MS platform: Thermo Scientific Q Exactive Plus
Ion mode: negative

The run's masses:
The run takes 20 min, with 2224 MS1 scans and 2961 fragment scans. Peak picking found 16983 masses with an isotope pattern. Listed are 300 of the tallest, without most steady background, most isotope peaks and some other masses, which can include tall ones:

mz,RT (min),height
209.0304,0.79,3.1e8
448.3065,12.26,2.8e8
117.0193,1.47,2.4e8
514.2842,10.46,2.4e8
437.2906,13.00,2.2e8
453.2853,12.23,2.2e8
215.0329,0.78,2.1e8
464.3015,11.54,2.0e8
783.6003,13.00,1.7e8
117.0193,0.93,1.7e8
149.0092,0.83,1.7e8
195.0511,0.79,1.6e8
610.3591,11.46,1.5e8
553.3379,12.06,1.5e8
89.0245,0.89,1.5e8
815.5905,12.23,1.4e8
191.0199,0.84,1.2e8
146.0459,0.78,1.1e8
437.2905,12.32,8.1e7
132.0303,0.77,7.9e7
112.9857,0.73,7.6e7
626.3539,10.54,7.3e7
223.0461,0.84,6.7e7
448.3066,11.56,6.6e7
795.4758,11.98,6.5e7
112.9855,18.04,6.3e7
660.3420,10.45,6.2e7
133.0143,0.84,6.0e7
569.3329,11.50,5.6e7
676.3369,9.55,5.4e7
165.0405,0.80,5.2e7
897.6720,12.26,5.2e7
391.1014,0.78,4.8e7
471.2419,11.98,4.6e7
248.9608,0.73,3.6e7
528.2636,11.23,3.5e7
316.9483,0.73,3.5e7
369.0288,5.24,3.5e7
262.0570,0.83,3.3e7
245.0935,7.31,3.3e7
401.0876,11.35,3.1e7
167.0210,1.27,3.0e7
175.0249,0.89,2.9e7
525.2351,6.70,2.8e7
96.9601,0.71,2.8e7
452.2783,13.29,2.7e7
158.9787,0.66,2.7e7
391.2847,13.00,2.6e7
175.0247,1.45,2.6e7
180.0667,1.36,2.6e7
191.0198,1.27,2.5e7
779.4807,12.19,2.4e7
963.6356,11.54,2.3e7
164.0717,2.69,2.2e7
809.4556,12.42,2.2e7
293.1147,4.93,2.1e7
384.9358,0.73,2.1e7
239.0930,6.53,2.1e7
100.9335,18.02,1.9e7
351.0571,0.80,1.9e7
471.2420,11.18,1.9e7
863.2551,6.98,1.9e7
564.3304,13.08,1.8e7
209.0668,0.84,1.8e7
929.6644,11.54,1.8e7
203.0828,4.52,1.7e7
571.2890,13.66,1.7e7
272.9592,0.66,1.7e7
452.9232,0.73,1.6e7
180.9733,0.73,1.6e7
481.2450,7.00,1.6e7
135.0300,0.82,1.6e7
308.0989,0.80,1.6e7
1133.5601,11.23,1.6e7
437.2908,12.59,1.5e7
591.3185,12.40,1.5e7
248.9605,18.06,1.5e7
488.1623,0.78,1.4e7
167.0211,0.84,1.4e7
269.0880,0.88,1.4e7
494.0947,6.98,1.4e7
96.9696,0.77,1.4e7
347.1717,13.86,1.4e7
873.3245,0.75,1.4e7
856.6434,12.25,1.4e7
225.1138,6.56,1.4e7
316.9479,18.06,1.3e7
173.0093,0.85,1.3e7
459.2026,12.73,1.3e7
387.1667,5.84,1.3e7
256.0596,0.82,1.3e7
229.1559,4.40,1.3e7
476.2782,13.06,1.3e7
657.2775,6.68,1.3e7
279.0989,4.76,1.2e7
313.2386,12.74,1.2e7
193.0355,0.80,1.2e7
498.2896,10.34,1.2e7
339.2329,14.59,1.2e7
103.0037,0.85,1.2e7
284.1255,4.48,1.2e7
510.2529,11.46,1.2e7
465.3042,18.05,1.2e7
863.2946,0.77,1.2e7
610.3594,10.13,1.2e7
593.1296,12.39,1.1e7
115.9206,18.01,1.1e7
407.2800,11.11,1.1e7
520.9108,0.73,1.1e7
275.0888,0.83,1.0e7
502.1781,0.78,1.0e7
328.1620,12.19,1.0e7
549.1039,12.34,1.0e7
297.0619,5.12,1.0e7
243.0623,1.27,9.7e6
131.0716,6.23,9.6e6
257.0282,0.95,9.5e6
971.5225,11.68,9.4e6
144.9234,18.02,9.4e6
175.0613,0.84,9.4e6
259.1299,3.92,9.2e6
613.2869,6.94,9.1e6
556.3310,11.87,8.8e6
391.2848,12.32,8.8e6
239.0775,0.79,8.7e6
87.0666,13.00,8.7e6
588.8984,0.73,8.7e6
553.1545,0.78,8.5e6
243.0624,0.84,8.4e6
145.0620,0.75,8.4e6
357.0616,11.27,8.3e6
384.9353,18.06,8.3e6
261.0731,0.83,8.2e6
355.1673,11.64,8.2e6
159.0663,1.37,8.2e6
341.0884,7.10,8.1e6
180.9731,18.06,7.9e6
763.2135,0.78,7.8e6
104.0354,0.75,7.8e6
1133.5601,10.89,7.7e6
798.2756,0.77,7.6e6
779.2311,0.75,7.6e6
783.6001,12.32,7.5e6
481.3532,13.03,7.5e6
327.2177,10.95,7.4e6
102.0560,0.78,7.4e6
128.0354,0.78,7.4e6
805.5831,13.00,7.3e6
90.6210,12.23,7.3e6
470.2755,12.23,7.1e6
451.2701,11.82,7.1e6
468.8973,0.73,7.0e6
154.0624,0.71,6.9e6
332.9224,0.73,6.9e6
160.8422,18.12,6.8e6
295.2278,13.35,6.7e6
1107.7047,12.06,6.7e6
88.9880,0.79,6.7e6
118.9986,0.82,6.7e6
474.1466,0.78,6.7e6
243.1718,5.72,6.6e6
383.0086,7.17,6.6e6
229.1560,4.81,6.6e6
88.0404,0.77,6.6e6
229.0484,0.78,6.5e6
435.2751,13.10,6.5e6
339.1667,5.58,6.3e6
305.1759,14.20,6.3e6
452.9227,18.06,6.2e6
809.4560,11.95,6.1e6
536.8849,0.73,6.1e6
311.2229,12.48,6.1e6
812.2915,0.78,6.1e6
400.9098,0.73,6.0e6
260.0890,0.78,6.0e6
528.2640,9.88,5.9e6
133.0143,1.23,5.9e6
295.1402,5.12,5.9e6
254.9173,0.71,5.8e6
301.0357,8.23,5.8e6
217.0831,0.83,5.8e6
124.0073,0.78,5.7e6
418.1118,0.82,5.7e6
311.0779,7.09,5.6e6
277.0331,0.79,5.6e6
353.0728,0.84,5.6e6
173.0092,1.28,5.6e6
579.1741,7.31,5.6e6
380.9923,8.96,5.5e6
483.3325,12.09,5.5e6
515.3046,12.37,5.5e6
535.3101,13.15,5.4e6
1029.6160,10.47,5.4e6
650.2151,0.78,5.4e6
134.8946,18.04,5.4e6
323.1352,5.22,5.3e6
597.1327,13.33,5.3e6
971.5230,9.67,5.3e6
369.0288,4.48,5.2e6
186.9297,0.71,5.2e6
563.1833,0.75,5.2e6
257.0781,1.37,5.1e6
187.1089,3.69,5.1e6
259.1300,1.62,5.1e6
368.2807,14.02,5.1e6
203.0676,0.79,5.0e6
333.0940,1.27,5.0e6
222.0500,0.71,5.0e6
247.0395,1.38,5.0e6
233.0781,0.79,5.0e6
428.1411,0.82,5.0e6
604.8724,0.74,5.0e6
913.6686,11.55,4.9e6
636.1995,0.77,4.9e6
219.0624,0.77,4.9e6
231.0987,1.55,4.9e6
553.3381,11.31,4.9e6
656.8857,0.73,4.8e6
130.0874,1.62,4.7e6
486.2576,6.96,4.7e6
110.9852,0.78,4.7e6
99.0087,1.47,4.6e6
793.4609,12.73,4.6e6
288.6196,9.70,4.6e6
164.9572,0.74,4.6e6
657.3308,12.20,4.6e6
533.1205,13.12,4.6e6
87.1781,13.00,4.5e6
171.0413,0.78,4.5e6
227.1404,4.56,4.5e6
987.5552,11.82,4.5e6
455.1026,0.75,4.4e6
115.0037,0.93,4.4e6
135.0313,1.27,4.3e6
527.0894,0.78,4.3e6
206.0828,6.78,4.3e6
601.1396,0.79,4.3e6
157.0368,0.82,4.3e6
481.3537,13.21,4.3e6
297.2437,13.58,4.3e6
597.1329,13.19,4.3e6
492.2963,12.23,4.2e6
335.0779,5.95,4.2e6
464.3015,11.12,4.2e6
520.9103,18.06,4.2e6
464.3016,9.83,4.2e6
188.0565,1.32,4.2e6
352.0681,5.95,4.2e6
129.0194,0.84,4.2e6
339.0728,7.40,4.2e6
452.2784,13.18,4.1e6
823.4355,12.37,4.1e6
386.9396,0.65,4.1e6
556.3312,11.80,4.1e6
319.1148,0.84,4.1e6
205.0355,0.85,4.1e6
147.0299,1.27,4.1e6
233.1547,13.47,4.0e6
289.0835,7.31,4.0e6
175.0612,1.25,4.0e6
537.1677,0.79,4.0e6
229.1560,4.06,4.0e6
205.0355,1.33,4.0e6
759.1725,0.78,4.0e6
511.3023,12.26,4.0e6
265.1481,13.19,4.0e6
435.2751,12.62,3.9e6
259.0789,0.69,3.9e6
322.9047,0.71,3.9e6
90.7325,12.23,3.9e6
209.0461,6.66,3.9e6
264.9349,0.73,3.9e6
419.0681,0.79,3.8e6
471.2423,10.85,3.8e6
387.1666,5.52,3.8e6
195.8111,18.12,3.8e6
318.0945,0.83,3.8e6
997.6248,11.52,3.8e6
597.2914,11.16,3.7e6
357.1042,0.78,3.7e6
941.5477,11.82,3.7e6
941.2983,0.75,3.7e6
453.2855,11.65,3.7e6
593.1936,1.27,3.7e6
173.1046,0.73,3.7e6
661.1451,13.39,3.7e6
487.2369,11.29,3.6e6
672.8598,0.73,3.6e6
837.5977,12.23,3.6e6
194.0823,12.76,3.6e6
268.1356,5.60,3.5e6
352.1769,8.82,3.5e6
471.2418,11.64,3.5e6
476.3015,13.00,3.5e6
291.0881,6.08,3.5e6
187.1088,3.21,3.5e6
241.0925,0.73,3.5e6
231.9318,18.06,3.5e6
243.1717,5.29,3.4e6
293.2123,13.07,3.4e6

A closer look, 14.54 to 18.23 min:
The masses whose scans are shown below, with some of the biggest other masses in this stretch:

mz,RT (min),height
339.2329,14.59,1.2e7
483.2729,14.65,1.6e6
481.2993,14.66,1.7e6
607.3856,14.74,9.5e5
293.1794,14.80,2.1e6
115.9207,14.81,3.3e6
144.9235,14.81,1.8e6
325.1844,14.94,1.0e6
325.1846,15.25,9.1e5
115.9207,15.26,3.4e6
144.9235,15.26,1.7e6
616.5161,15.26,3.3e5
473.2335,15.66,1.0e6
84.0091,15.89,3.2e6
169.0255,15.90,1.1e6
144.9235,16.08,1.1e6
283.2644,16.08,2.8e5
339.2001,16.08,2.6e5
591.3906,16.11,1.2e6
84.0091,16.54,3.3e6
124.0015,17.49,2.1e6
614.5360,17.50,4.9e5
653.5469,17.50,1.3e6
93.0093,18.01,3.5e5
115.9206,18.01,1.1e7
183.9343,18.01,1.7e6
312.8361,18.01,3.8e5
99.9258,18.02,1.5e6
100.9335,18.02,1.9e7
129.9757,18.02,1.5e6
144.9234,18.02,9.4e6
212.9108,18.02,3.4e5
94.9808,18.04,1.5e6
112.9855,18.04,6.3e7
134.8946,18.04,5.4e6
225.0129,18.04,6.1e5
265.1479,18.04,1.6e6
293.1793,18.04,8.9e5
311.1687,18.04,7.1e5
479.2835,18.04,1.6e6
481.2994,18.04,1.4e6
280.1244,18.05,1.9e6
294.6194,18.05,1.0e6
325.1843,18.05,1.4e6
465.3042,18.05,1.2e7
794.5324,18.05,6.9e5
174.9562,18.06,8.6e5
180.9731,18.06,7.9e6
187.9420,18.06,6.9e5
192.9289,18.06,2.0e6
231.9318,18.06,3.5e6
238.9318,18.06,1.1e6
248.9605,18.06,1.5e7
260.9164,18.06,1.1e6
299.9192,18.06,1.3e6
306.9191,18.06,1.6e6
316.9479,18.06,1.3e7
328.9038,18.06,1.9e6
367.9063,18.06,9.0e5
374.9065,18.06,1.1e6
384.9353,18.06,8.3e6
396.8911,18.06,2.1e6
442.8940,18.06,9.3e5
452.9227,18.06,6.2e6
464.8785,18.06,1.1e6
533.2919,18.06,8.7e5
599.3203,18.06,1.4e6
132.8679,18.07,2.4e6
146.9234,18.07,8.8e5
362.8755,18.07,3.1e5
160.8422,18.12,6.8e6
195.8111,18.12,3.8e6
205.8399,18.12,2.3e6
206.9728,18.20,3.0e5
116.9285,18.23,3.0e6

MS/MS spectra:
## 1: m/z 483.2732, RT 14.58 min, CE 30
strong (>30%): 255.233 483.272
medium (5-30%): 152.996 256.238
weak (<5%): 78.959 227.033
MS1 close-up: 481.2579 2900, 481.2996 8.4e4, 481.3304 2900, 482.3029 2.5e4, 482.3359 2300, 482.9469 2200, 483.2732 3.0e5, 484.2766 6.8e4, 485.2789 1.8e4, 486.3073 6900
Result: Level 3: LPG 16:0 | C22H45O9P | [M-H]-.
Peak formulas, by exact mass: 78.959: O3P-; 152.996: C3H6O5P-; 227.033: C6H12O7P-; 255.233: C16H31O2-; 483.272: C22H44O9P- (precursor)

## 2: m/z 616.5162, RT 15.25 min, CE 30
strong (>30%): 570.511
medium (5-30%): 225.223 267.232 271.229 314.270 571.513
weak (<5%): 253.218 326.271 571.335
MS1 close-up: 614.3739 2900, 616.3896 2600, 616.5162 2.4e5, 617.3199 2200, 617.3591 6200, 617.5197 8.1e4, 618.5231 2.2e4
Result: The ion is C35H70NO7-. Estimated probability 0.99.
Peak formulas, by exact mass: 225.223: C15H29O-; 253.218: C16H29O2-; 267.232: C17H31O2-; 271.229: C16H31O3-; 314.270: C18H36NO3-; 570.511: C34H68NO5-

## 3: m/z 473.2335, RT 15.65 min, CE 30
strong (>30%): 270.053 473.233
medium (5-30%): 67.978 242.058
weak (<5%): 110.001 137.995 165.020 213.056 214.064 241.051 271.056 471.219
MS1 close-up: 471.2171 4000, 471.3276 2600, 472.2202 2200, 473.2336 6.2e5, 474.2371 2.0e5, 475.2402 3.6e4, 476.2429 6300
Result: Likely formula C30H34O5 ([M-H]-, ion C30H33O5-). Estimated probability 0.72.
Peak formulas, by exact mass: 165.020: C8H5O4-; 213.056: C13H9O3-; 241.051: C14H9O4-; 242.058: C14H10O4-•; 270.053: C15H10O5-•; 473.233: C30H33O5- (precursor)
Chance of each structure for C30H34O5 [M-H]-: 5% Psidial A, C=C1CCC2C(c3ccccc3)c3c(O)c(C=O)c(O)c(C=O)c3OC2(C)CCC2C1CC2(C)C; 5% Guajadial B, CC1=CCC(C)(C)C=CCC2(C)Oc3c(C=O)c(O)c(C=O)c(O)c3C(c3ccccc3)C2CC1; 5% CC1=CCCC2(C)C(c3ccccc3)c3c(O)c(C=O)c(O)c(C=O)c3OC2C2C(CC1)C2(C)C; 5% Psiguadial A, CC1CCC2C(C3C4(C)CCC13Oc1c(C=O)c(O)c(C=O)c(O)c1C4c1ccccc1)C2(C)C; 4% CC(C)C1CCC(C)C2CC3C(c4ccccc4)c4c(O)c(C=O)c(O)c(C=O)c4OC3(C)C=C12; 76% something else

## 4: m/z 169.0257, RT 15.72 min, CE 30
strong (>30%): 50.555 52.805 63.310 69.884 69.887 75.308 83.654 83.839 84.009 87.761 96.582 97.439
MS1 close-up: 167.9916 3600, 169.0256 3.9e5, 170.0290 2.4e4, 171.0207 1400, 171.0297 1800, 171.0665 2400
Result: The ion is C6H5N2O4-. Some main peaks are unassigned, so the spectrum may be mixed.

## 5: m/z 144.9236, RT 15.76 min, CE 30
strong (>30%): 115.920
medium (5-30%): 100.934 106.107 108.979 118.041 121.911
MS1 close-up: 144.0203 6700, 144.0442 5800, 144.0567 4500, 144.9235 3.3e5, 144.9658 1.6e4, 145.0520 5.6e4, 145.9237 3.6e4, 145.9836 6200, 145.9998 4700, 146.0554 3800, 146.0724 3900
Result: Likely inorganic or metal-containing ion. Estimated probability 0.80.

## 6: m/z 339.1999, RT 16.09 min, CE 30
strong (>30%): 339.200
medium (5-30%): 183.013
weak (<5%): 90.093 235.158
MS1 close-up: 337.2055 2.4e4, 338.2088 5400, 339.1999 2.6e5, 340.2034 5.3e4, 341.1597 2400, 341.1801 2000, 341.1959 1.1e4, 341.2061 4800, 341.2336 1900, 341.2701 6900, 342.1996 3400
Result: Ion formula probably C19H31O3S-. Estimated probability 0.53.
Peak formulas, by exact mass: 183.013: C8H7O3S-; 339.200: C19H31O3S- (precursor)
Chance of each structure for C19H32O3S [M-H]-: 12% 4-tridecan-3-ylbenzenesulfonic acid, CCCCCCCCCCC(CC)c1ccc(S(=O)(=O)O)cc1; 88% something else

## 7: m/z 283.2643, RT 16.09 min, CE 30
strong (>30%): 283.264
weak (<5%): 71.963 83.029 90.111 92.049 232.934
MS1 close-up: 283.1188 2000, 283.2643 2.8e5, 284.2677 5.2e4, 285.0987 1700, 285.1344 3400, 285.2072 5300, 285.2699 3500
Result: Ion formula probably C18H35O2-.

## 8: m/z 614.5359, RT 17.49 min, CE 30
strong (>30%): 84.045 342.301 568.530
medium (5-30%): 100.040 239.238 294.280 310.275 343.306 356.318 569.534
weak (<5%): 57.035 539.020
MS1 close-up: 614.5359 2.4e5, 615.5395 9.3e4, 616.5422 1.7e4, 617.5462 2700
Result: The ion is C36H72NO6-. Estimated probability 1.00.
Peak formulas, by exact mass: 84.045: C4H6NO-; 100.040: C4H6NO2-; 239.238: C16H31O-; 294.280: C19H36NO-; 310.275: C19H36NO2-; 342.301: C20H40NO3-; 356.318: C21H42NO3-; 568.530: C35H70NO4-

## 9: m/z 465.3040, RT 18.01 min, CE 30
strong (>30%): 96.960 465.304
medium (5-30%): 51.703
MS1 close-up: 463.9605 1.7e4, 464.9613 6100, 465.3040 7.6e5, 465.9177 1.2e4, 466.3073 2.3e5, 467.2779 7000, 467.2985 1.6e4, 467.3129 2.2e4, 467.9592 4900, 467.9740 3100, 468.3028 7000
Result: [M-H]- of C27H46O4S; a weak lead is cholesterol sulfate, CC(C)CCCC(C)C1CCC2C3CC=C4CC(OS(=O)(=O)O)CCC4(C)C3CCC12C or something close to it. A better scan would help confirm this. Estimated probability 0.60.
Peak formulas, by exact mass: 96.960: HO4S-; 465.304: C27H45O4S- (precursor)
Chance of each structure for C27H46O4S [M-H]-: 39% cholesterol sulfate, CC(C)CCCC(C)C1CCC2C3CC=C4CC(OS(=O)(=O)O)CCC4(C)C3CCC12C; 8% CC(CCC(C)(C)C)C1CCC2C3CC=C4CC(OS(=O)(=O)O)CCC4(C)C3CCC12C; 7% CC(C)CCCC(C)C1CC2C3CC=C4CC(OS(=O)(=O)O)CCC4(C)C3CCC2(C)C1; 3% 5a-cholest-7-en-3b-ol sulfate, CC(C)CCCC(C)C1CCC2C3=CCC4CC(OS(=O)(=O)O)CCC4(C)C3CCC21C; 3% CCCCCCCCC1CCC2C3CC=C4CC(OS(=O)(=O)O)CCC4(C)C3CCC12C; 40% something else

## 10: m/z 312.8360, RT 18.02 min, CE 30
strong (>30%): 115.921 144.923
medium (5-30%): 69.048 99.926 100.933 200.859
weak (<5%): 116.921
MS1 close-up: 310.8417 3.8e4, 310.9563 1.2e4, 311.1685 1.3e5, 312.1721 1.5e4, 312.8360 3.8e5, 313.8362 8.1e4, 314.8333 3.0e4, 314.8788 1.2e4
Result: Likely inorganic or metal-containing ion. Estimated probability 0.80.

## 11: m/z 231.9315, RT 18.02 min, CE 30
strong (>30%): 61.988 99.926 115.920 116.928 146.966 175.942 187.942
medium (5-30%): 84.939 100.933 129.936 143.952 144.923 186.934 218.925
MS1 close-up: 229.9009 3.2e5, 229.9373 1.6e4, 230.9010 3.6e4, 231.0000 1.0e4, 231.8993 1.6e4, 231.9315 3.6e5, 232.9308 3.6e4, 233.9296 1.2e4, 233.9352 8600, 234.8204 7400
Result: Likely inorganic or metal-containing ion. Estimated probability 0.80.

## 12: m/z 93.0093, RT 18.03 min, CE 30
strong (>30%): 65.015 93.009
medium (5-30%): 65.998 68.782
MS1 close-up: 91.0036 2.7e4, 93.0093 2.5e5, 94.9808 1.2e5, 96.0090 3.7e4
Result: Likely formula C4H2N2O ([M-H]-, ion C4HN2O-). A better scan would help confirm this. Estimated probability 0.84.
Peak formulas, by exact mass: 65.015: C3HN2-; 65.998: C3NO-; 93.009: C4HN2O- (precursor)
Chance of each structure for C4H2N2O [M-H]-: 7% 1,3-oxazole-4-carbonitrile, N#Cc1cocn1; 3% 1,2-oxazole-5-carbonitrile, N#Cc1ccno1; 90% something else

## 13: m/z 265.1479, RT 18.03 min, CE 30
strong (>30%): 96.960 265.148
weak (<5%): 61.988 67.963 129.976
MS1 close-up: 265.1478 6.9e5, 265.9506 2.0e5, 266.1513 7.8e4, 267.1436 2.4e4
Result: Likely Dodecyl sulfate, CCCCCCCCCCCCOS(=O)(=O)O or a close isomer (C12H26O4S, [M-H]-). Estimated probability 0.88.
Peak formulas, by exact mass: 96.960: HO4S-; 265.148: C12H25O4S- (precursor)

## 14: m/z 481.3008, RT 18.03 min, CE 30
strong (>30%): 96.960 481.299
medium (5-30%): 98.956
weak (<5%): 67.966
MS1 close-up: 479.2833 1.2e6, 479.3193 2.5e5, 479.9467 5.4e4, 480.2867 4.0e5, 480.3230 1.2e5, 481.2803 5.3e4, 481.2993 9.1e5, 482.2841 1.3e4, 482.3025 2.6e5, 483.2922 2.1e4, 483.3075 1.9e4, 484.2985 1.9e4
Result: [M-H]- of C27H46O5S; a weak lead is larsucosterol, CC(CCCC(C)(C)O)C1CCC2C3CC=C4CC(OS(=O)(=O)O)CCC4(C)C3CCC12C or something close to it. Estimated probability 0.52.
Peak formulas, by exact mass: 96.960: HO4S-; 481.299: C27H45O5S- (precursor)
Chance of each structure for C27H46O5S [M-H]-: 23% larsucosterol, CC(CCCC(C)(C)O)C1CCC2C3CC=C4CC(OS(=O)(=O)O)CCC4(C)C3CCC12C; 15% CC(C)CCCC(C)C1CCC2C3CC4OC45CC(OS(=O)(=O)O)CCC5(C)C3CCC12C; 12% hydroxycholesterol 24-sulfate, CC(C)C(CCC(C)C1CCC2C3CC=C4CC(O)CCC4(C)C3CCC12C)OS(=O)(=O)O; 6% hydroxycholesterol 3-sulfate, CC(C)C(O)CCC(C)C1CCC2C3CC=C4CC(OS(=O)(=O)O)CCC4(C)C3CCC12C; 44% something else

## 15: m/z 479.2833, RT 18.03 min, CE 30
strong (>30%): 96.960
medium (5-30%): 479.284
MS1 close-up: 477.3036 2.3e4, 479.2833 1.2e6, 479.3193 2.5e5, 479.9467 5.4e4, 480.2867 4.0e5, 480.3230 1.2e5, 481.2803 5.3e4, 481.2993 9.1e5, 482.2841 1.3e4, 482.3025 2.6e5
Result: Likely formula C27H44O5S ([M-H]-, ion C27H43O5S-). Estimated probability 0.79.
Peak formulas, by exact mass: 96.960: HO4S-; 479.284: C27H43O5S- (precursor)
Chance of each structure for C27H44O5S [M-H]-: 14% CC(C)CCCC(C)C1CCC2C3C(=O)C=C4CC(OS(=O)(=O)O)CCC4(C)C3CCC12C; 6% CC(CCCC(C)C1CCC2C3=CCC4CC(=O)CCC4(C)C3CCC21C)COS(=O)(=O)O; 6% C=C1CCC(O)CC1=CC=C1CCCC2(C)C1CCC2C(C)CCCC(C)(C)OS(=O)(=O)O; 74% something else

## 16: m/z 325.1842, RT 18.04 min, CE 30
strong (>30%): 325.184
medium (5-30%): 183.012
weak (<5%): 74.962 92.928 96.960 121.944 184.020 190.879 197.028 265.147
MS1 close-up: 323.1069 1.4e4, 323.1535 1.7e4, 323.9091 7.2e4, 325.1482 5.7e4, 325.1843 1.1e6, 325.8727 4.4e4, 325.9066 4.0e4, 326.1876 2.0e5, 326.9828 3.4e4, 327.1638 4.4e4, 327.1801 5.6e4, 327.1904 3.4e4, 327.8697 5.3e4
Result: Likely formula C18H30O3S ([M-H]-, ion C18H29O3S-). Estimated probability 0.88.
Peak formulas, by exact mass: 183.012: C8H7O3S-; 184.020: C8H8O3S-•; 197.028: C9H9O3S-; 325.184: C18H29O3S- (precursor)
Chance of each structure for C18H30O3S [M-H]-: 14% 4-dodecan-3-ylbenzenesulfonic acid, CCCCCCCCCC(CC)c1ccc(S(=O)(=O)O)cc1; 10% 4-dodecan-2-ylbenzenesulfonic acid, CCCCCCCCCCC(C)c1ccc(S(=O)(=O)O)cc1; 8% Dodecylbenzenesulfonic acid, CCCCCCCCCCCCc1ccc(S(=O)(=O)O)cc1; 6% 4-dodecan-6-ylbenzenesulfonic acid, CCCCCCC(CCCCC)c1ccc(S(=O)(=O)O)cc1; 5% 4-dodecan-5-ylbenzenesulfonic acid, CCCCCCCC(CCCC)c1ccc(S(=O)(=O)O)cc1; 57% something else

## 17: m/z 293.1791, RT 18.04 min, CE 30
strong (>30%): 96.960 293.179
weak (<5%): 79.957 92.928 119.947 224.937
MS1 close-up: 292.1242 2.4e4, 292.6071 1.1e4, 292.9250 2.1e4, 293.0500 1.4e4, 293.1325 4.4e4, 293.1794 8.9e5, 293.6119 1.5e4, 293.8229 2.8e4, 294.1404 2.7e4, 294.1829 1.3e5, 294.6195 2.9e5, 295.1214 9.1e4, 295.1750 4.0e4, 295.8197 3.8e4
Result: [M-H]- of C14H30O4S; a weak lead is Myristyl sulfate, CCCCCCCCCCCCCCOS(=O)(=O)O or something close to it. A better scan would help confirm this. Estimated probability 0.65.
Peak formulas, by exact mass: 96.960: HO4S-; 293.179: C14H29O4S- (precursor)

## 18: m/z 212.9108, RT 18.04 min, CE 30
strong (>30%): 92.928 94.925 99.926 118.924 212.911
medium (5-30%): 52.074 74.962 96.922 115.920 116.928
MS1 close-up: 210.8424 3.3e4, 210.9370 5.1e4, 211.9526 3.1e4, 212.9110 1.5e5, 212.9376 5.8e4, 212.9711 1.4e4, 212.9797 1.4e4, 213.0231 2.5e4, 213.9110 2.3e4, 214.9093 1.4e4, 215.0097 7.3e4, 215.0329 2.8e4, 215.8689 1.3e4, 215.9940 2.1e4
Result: Likely inorganic or metal-containing ion. Estimated probability 0.80.

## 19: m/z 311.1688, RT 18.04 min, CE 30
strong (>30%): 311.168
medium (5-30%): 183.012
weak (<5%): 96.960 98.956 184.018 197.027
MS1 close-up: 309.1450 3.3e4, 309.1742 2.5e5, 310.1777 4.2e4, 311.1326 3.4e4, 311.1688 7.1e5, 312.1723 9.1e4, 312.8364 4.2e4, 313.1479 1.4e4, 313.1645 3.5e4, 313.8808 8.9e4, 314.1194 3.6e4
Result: Likely formula C17H28O3S ([M-H]-, ion C17H27O3S-). Estimated probability 0.94. Class: Benzene and substituted derivatives.
Peak formulas, by exact mass: 183.012: C8H7O3S-; 197.027: C9H9O3S-; 311.168: C17H27O3S- (precursor)
Chance of each structure for C17H28O3S [M-H]-: 47% 4-undecylbenzenesulfonic acid, CCCCCCCCCCCc1ccc(S(=O)(=O)O)cc1; 5% 4-undecan-3-ylbenzenesulfonic acid, CCCCCCCCC(CC)c1ccc(S(=O)(=O)O)cc1; 48% something else

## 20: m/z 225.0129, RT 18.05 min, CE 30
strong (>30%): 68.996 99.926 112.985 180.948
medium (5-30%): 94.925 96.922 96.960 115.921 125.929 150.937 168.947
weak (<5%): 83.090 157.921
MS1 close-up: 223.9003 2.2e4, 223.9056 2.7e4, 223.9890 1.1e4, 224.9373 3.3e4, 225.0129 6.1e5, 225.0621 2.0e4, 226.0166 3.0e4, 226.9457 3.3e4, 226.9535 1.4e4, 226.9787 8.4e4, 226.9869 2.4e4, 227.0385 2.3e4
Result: Likely inorganic or metal-containing ion. Estimated probability 0.65.

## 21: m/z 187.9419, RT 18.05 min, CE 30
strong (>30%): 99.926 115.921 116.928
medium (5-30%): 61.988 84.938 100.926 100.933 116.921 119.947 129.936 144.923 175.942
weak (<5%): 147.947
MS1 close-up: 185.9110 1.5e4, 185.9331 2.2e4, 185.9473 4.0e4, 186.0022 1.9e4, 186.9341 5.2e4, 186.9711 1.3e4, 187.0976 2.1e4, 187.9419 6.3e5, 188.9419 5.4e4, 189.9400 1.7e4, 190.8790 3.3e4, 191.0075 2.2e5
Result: Likely inorganic or metal-containing ion. Estimated probability 0.80.

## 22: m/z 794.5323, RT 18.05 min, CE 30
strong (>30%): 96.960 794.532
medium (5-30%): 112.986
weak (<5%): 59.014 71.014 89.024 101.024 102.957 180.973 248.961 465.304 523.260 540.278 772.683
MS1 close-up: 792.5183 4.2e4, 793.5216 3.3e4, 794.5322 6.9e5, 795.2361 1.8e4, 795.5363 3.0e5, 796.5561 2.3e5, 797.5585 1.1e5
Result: Fragments with one fitting formula: 101.024 C4H5O3-, 59.014 C2H3O2-.

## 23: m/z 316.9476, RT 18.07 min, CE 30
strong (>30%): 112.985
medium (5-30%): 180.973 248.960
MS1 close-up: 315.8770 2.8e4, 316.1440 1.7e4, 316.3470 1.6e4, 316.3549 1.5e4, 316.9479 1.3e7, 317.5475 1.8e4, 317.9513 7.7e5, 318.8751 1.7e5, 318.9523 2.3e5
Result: Probably not a sample metabolite as such: salt cluster ion, C5HO6F6Na2-. Estimated probability 0.95.

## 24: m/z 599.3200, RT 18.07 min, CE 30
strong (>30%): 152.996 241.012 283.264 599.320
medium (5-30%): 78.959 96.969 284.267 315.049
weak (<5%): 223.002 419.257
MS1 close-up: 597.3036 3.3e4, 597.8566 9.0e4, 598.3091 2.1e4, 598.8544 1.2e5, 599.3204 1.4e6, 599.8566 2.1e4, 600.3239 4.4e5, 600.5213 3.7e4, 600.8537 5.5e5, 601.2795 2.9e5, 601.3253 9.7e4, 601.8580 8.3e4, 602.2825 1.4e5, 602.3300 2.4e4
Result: Level 3: LPI 18:0 | C27H53O12P | [M-H]-.
Peak formulas, by exact mass: 78.959: O3P-; 96.969: H2O4P-; 152.996: C3H6O5P-; 241.012: C6H10O8P-; 283.264: C18H35O2-; 315.049: C9H16O10P-; 419.257: C21H40O6P-; 599.320: C27H52O12P- (precursor)

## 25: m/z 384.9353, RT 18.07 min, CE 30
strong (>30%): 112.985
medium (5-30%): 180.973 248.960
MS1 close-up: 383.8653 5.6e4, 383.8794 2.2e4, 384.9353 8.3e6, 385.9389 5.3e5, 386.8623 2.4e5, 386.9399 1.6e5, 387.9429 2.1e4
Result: Probably not a sample metabolite as such: salt cluster ion, C6O6F9Na2-. Estimated probability 0.96.

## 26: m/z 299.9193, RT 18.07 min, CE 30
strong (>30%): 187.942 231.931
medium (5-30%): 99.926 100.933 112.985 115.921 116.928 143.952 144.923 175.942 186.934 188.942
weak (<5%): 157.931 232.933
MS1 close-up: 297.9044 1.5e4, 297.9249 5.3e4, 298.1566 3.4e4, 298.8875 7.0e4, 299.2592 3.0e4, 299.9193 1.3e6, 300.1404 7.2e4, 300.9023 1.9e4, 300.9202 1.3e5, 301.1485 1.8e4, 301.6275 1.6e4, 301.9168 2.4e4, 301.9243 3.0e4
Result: Likely inorganic or metal-containing ion. Estimated probability 0.80.

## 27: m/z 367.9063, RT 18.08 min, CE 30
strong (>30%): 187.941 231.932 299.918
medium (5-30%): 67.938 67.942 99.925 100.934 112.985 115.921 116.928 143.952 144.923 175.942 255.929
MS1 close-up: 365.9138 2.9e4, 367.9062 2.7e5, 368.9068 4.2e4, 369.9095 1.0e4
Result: Likely inorganic or metal-containing ion. Estimated probability 0.80.

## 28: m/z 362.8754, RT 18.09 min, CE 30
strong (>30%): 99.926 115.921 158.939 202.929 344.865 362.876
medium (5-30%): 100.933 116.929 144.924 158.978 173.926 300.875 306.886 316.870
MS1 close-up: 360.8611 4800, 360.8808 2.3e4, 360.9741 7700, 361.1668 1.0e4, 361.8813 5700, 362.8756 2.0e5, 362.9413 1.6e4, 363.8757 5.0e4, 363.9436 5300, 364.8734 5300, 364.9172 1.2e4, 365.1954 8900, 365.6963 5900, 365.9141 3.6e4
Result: Likely inorganic or metal-containing ion. Estimated probability 0.80.

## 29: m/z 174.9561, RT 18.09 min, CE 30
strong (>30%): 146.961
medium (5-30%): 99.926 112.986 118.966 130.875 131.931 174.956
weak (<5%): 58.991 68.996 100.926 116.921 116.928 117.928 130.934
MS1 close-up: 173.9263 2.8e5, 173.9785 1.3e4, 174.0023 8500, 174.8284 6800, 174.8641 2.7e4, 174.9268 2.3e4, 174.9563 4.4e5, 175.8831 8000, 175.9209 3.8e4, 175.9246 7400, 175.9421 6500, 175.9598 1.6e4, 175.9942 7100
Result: Likely inorganic or metal-containing ion. Estimated probability 0.80.

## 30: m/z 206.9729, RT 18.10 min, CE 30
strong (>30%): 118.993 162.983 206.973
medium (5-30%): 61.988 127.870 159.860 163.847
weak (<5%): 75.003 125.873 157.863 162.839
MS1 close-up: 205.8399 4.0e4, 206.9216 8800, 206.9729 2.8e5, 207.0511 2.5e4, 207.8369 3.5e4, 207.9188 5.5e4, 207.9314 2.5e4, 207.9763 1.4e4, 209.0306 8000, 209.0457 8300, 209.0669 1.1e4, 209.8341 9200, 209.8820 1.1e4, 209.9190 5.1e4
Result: Likely inorganic or metal-containing ion. Estimated probability 0.80.

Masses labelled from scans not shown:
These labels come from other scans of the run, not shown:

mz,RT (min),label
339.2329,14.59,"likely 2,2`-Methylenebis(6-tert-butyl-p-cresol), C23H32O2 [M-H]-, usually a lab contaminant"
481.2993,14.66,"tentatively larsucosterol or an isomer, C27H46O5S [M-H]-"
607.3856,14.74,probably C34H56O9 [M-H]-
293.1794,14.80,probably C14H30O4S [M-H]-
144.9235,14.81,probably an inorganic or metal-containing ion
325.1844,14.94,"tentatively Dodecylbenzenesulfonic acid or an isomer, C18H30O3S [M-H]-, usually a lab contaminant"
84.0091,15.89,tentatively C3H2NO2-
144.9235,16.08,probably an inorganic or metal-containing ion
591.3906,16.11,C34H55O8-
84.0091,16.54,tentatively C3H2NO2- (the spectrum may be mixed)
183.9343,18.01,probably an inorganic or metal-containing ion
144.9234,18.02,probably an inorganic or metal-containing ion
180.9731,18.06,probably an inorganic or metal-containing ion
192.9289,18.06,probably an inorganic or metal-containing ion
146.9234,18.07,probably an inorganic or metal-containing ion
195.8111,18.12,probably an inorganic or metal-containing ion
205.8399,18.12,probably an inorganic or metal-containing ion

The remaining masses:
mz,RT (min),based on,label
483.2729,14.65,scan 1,"LPG 16:0, C22H45O9P [M-H]-"
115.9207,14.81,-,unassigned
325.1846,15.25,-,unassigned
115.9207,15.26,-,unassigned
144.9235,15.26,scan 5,probably an inorganic or metal-containing ion
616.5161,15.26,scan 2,C35H70NO7-
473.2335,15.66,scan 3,probably C30H34O5 [M-H]-
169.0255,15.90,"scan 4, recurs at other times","probably C6H5N2O4- (the spectrum may be mixed) (perhaps background, or a peak's tail)"
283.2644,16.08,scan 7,tentatively C18H35O2-
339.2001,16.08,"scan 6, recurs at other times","tentatively C19H31O3S- (perhaps background, or a peak's tail)"
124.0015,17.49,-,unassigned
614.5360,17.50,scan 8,C36H72NO6-
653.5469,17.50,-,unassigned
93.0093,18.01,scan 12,probably C4H2N2O [M-H]-
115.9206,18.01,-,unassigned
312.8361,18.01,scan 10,probably an inorganic or metal-containing ion
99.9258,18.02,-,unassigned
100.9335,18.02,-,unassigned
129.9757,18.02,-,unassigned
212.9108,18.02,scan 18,probably an inorganic or metal-containing ion
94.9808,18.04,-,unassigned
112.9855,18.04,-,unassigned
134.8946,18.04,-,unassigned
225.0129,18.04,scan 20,probably an inorganic or metal-containing ion
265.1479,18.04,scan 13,"likely Dodecyl sulfate or an isomer, C12H26O4S [M-H]-, usually a lab contaminant"
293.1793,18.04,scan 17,"tentatively Myristyl sulfate or an isomer, C14H30O4S [M-H]-, usually a lab contaminant"
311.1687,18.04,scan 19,probably C17H28O3S [M-H]-
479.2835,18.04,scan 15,probably C27H44O5S [M-H]-
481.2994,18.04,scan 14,"tentatively larsucosterol or an isomer, C27H46O5S [M-H]-"
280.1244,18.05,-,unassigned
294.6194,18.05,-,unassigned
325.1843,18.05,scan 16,probably C18H30O3S [M-H]-
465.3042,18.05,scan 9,"tentatively cholesterol sulfate or an isomer, C27H46O4S [M-H]-"
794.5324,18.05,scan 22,unassigned
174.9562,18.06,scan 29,probably an inorganic or metal-containing ion
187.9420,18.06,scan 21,probably an inorganic or metal-containing ion
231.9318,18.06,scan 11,probably an inorganic or metal-containing ion
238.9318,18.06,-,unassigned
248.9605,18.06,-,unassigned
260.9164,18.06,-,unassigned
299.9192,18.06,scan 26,probably an inorganic or metal-containing ion
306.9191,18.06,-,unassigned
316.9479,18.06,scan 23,probably a salt cluster ion
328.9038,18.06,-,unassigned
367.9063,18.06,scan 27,probably an inorganic or metal-containing ion
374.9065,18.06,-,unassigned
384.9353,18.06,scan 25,probably a salt cluster ion
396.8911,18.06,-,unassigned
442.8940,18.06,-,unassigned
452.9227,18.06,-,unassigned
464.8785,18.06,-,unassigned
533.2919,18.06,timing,probably [M-H+HCOONa]- of the molecule that gives 465.3042 (tentatively cholesterol sulfate or an isomer)
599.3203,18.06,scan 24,"LPI 18:0, C27H53O12P [M-H]-"
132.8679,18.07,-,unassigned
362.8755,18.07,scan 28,probably an inorganic or metal-containing ion
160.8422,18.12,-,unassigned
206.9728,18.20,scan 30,probably an inorganic or metal-containing ion
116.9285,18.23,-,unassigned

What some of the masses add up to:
- At 18.05 min, 2 masses probably come from one molecule, tentatively cholesterol sulfate or an isomer (C27H46O4S): 465.3042 [M-H]- and 533.2919 [M-H+HCOONa]-.